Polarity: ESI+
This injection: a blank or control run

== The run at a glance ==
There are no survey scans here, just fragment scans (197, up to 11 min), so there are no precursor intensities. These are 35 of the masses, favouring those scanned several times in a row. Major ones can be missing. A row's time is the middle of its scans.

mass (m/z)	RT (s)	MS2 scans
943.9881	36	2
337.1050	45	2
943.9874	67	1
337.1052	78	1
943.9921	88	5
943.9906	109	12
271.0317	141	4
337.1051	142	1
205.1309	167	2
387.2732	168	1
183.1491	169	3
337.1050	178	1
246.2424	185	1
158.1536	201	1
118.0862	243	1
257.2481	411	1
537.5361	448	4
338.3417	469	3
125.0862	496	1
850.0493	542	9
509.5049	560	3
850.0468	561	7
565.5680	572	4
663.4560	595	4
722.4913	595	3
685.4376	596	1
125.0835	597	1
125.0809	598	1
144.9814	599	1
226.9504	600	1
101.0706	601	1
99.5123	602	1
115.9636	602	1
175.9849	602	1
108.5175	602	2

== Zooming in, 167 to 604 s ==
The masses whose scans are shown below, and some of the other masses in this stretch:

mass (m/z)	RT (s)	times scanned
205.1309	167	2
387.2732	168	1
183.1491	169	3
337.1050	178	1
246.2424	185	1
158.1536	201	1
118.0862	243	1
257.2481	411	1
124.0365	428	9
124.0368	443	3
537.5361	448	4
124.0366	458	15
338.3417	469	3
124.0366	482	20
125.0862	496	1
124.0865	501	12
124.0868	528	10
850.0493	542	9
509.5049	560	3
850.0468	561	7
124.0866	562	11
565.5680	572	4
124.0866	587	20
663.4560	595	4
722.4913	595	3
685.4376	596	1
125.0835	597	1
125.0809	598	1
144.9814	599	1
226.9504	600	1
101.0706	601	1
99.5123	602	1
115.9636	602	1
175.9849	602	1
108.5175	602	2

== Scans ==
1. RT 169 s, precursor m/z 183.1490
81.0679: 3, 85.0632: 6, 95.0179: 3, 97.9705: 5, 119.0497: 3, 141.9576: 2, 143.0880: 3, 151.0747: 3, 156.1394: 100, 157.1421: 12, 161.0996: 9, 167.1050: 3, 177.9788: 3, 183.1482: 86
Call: Composition C10H19N2O+; not identified further. This scan alone may not settle the call.

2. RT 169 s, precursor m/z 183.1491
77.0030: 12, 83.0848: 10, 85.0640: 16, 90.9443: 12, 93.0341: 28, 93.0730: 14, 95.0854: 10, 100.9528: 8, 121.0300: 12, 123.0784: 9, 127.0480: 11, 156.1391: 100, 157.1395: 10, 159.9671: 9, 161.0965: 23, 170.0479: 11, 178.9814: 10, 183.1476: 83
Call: Tentative composition C10H19N2O+.
Fragment ions:
m/z 83.0848 C6H11+
m/z 85.0640 C5H9O+
m/z 93.0341 C6H5O+
m/z 95.0854 C7H11+
m/z 156.1391 C9H18NO+
m/z 183.1476 C10H19N2O+ (precursor)

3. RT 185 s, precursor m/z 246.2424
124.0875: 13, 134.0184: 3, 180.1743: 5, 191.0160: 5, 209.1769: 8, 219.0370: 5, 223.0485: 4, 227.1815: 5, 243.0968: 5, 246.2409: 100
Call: Tentative composition C14H32NO2+.

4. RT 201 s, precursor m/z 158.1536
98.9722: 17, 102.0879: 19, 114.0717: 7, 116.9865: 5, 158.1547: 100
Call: Tentative composition C9H20NO+.

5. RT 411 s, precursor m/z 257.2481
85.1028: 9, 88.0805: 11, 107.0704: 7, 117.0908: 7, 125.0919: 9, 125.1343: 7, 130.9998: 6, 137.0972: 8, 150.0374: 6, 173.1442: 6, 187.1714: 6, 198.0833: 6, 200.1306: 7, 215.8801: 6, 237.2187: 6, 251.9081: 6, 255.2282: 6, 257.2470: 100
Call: Composition C16H33O2+; not identified further. This scan alone may not settle the call.

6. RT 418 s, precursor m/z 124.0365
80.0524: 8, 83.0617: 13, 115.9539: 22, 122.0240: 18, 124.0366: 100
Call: Tentative composition C4H7NNaO2+. This scan alone may not settle the call.

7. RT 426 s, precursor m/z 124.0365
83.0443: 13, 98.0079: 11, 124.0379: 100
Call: Tentative composition C4H7NNaO2+. This scan alone may not settle the call.

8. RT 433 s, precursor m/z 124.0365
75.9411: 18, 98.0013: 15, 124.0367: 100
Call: Tentative composition C4H7NNaO2+. This scan alone may not settle the call.

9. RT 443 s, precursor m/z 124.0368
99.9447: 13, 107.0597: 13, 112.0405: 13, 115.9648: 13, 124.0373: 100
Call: Tentative composition C4H7NNaO2+. This scan alone may not settle the call.

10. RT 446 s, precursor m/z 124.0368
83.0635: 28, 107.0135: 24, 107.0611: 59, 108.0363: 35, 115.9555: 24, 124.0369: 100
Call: Tentative composition C4H7NNaO2+. This scan alone may not settle the call.

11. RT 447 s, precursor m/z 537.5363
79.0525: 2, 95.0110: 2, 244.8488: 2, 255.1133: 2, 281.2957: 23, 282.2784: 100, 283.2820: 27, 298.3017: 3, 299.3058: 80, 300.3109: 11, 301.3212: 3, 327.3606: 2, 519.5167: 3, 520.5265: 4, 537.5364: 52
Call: Tentatively N-[2-(hexadecanoylamino)ethyl]hexadecanamide, CCCCCCCCCCCCCCCC(=O)NCCNC(=O)CCCCCCCCCCCCCCC or a related isomer (C34H68N2O2, [M+H]+). Likely class: Fatty Acyls.
Fragment ions:
m/z 281.2957 C18H37N2+
m/z 282.2784 C18H36NO+
m/z 299.3058 C18H39N2O+
m/z 537.5364 C34H69N2O2+ (precursor)

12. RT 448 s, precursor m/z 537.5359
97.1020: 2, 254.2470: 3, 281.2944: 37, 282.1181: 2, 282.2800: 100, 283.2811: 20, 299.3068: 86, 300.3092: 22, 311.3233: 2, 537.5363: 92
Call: Tentatively N-[2-(hexadecanoylamino)ethyl]hexadecanamide, CCCCCCCCCCCCCCCC(=O)NCCNC(=O)CCCCCCCCCCCCCCC or a related isomer (C34H68N2O2, [M+H]+). Likely class: Fatty Acyls.
Fragment ions:
m/z 281.2944 C18H37N2+
m/z 282.2800 C18H36NO+
m/z 299.3068 C18H39N2O+
m/z 537.5363 C34H69N2O2+ (precursor)

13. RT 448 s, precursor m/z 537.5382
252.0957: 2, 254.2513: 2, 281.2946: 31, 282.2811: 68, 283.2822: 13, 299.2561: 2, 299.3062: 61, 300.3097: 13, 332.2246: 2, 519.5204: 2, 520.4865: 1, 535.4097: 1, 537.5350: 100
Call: Composition C34H69N2O2+; not identified further. This scan alone may not settle the call.

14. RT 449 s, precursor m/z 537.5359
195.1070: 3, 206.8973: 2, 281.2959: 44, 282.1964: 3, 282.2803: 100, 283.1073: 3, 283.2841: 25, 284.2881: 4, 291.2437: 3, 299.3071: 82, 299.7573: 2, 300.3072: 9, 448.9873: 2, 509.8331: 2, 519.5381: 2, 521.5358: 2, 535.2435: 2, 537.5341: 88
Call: Tentatively N-[2-(hexadecanoylamino)ethyl]hexadecanamide, CCCCCCCCCCCCCCCC(=O)NCCNC(=O)CCCCCCCCCCCCCCC or a related isomer (C34H68N2O2, [M+H]+). Likely class: Fatty Acyls.
Fragment ions:
m/z 281.2959 C18H37N2+
m/z 282.2803 C18H36NO+
m/z 299.3071 C18H39N2O+
m/z 537.5341 C34H69N2O2+ (precursor)

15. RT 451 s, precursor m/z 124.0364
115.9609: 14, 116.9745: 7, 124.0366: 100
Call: Tentative composition C4H7NNaO2+. This scan alone may not settle the call.

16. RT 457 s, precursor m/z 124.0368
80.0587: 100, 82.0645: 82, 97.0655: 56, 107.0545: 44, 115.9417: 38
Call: Tentative composition C4H7NNaO2+. This scan alone may not settle the call.

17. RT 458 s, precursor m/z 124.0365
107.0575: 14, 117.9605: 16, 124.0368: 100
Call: Tentative composition C4H7NNaO2+. This scan alone may not settle the call.

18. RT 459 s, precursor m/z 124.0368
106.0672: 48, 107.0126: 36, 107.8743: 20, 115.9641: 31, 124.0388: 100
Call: Tentative composition C4H7NNaO2+. This scan alone may not settle the call.

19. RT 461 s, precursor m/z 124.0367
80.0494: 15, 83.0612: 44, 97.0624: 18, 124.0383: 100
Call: Tentative composition C4H7NNaO2+. This scan alone may not settle the call.

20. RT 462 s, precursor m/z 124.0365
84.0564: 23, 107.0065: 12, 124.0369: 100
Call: Tentative composition C4H7NNaO2+. This scan alone may not settle the call.

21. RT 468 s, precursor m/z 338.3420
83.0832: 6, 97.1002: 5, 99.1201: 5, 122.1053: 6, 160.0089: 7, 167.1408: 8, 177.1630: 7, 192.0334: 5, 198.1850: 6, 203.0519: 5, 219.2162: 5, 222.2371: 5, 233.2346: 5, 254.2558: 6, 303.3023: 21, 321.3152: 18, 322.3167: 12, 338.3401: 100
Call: Tentative composition C22H44NO+.

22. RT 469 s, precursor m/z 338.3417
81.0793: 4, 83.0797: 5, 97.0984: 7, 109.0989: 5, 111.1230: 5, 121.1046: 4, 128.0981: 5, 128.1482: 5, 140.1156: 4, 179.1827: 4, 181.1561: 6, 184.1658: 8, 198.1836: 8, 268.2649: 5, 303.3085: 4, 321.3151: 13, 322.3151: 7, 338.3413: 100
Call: Tentative composition C22H44NO+.

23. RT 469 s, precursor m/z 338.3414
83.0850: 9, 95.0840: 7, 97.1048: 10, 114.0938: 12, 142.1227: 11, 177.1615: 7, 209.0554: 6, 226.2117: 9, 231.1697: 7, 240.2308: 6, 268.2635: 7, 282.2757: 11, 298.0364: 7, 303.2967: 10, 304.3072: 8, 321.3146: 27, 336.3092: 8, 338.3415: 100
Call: A weak lead: FA 22:1 amide, C22H43NO, [M+H]+.

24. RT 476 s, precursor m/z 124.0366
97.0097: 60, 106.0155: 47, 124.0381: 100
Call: Tentative composition C4H7NNaO2+. This scan alone may not settle the call.

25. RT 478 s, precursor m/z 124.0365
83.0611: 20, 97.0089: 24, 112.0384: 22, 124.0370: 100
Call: Tentative composition C4H7NNaO2+. This scan alone may not settle the call.

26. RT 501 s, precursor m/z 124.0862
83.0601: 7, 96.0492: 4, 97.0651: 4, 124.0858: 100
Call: Composition C6H10N3+; not identified further. This scan alone may not settle the call.

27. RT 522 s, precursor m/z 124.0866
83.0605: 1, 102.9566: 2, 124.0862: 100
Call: Composition C6H10N3+; not identified further. This scan alone may not settle the call.

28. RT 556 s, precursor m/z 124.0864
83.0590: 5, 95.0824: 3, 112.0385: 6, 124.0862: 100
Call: Composition C6H10N3+; not identified further. This scan alone may not settle the call.

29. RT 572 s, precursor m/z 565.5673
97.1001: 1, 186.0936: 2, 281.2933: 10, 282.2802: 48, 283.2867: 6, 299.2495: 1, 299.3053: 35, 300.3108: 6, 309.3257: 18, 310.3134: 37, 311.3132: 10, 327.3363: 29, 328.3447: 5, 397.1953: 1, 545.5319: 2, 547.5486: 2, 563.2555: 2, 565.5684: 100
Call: Likely N-[2-(hexadecanoylamino)ethyl]octadecanamide, CCCCCCCCCCCCCCCCCC(=O)NCCNC(=O)CCCCCCCCCCCCCCC or a close isomer (C36H72N2O2, [M+H]+).
Fragment ions:
m/z 281.2933 C18H37N2+
m/z 282.2802 C18H36NO+
m/z 299.3053 C18H39N2O+
m/z 309.3257 C20H41N2+
m/z 327.3363 C20H43N2O+
m/z 565.5684 C36H73N2O2+ (precursor)

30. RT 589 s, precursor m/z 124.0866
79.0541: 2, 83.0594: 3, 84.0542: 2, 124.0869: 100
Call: Composition C6H10N3+; not identified further.

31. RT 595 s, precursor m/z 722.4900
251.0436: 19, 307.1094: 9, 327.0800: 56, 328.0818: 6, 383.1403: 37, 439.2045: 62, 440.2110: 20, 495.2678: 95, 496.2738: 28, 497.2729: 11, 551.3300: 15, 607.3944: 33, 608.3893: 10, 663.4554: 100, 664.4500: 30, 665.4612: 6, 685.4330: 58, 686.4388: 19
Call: Tentative composition C44H69NO5P+.
Fragment ions:
m/z 439.2045 C26H32O4P+
m/z 440.2110 C26H33O4P+•
m/z 495.2678 C30H40O4P+
m/z 551.3300 C34H48O4P+
m/z 608.3893 C37H55NO4P+
m/z 663.4554 C42H64O4P+
m/z 664.4500 C41H63NO4P+

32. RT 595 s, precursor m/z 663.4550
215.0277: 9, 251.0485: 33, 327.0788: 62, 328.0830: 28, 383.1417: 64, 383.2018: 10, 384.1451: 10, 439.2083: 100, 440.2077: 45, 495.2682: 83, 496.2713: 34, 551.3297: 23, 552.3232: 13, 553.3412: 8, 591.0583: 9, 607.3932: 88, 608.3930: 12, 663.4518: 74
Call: [M+H]+ of C42H63O4P, probably Tris(2,4-di-tert-butylphenyl)phosphate, CC(C)(C)c1ccc(OP(=O)(Oc2ccc(C(C)(C)C)cc2C(C)(C)C)Oc2ccc(C(C)(C)C)cc2C(C)(C)C)c(C(C)(C)C)c1. Likely class: Organic phosphoric acids and derivatives.
Fragment ions:
m/z 383.1417 C22H24O4P+
m/z 440.2077 C26H33O4P+•
m/z 495.2682 C30H40O4P+
m/z 551.3297 C34H48O4P+
m/z 553.3412 C34H50O4P+
m/z 607.3932 C38H56O4P+
m/z 663.4518 C42H64O4P+ (precursor)
Chance of each structure for C42H63O4P [M+H]+:
Tris(2,4-di-tert-butylphenyl)phosphate, CC(C)(C)c1ccc(OP(=O)(Oc2ccc(C(C)(C)C)cc2C(C)(C)C)Oc2ccc(C(C)(C)C)cc2C(C)(C)C)c(C(C)(C)C)c1 0.78
not listed 0.22

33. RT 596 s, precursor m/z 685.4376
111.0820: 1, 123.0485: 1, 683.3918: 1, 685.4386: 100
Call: Comes out with scan 32, and the two masses fit one molecule, C42H63O4P, as [M+H]+ there and [M+Na]+ here. So this ion is probably C42H63NaO4P+.

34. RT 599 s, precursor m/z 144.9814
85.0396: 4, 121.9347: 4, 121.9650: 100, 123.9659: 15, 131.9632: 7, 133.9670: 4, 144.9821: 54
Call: Reads as inorganic or metal-containing ion.

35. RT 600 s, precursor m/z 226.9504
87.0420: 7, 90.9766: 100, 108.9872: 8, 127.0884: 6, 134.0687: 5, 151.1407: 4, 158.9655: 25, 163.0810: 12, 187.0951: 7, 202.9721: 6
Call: Reads as salt cluster ion. This scan alone may not settle the call.

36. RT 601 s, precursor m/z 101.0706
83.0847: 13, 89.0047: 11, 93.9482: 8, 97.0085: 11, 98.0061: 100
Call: Tentative composition C4H9N2O+. Much of the strong signal is not assigned to this ion.

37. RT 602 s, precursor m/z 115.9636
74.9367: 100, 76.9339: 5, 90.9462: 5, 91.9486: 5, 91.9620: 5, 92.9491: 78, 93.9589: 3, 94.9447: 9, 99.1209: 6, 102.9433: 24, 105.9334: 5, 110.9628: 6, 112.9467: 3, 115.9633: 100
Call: Reads as inorganic or metal-containing ion.

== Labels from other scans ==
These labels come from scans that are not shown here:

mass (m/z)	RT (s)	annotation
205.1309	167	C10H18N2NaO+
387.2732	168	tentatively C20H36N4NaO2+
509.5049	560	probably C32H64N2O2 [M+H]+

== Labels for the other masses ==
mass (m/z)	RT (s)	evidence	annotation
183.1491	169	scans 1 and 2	probably C10H19N2O+
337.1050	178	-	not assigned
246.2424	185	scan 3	tentatively C14H32NO2+
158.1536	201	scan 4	tentatively C9H20NO+
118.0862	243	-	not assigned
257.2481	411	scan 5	probably C16H33O2+
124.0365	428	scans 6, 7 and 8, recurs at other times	tentatively C4H7NNaO2+ (perhaps background, or a peak's tail)
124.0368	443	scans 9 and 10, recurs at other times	tentatively C4H7NNaO2+ (perhaps background, or a peak's tail)
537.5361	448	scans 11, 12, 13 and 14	tentatively N-[2-(hexadecanoylamino)ethyl]hexadecanamide or an isomer, C34H68N2O2 [M+H]+, usually a lab contaminant
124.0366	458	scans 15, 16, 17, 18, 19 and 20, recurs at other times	tentatively C4H7NNaO2+ (perhaps background, or a peak's tail)
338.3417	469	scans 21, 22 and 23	tentatively FA 22:1 amide, C22H43NO [M+H]+, usually a lab contaminant
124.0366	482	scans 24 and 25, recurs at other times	tentatively C4H7NNaO2+ (perhaps background, or a peak's tail)
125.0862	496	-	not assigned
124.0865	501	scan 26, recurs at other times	probably C6H10N3+ (perhaps background, or a peak's tail)
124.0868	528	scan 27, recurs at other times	probably C6H10N3+ (perhaps background, or a peak's tail)
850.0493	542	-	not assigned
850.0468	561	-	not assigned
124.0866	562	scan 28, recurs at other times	probably C6H10N3+ (perhaps background, or a peak's tail)
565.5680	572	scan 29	likely N-[2-(hexadecanoylamino)ethyl]octadecanamide or an isomer, C36H72N2O2 [M+H]+, usually a lab contaminant
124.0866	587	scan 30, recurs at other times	probably C6H10N3+ (perhaps background, or a peak's tail)
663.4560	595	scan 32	likely Tris(2,4-di-tert-butylphenyl)phosphate, C42H63O4P [M+H]+, usually a lab contaminant
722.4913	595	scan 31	tentatively C44H69NO5P+
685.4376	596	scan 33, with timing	probably [M+Na]+ of the molecule that gives 663.4560 (likely Tris(2,4-di-tert-butylphenyl)phosphate), usually a lab contaminant
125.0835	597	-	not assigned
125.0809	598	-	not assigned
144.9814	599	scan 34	probably an inorganic or metal-containing ion
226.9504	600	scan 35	probably a salt cluster ion
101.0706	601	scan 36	tentatively C4H9N2O+ (the spectrum may be mixed)
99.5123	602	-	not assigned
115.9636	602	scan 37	probably an inorganic or metal-containing ion
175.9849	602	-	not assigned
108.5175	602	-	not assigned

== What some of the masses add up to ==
- At 595 s, 2 masses probably come from one molecule, likely Tris(2,4-di-tert-butylphenyl)phosphate (C42H63O4P), usually a lab contaminant: 663.4560 [M+H]+ and 685.4376 [M+Na]+.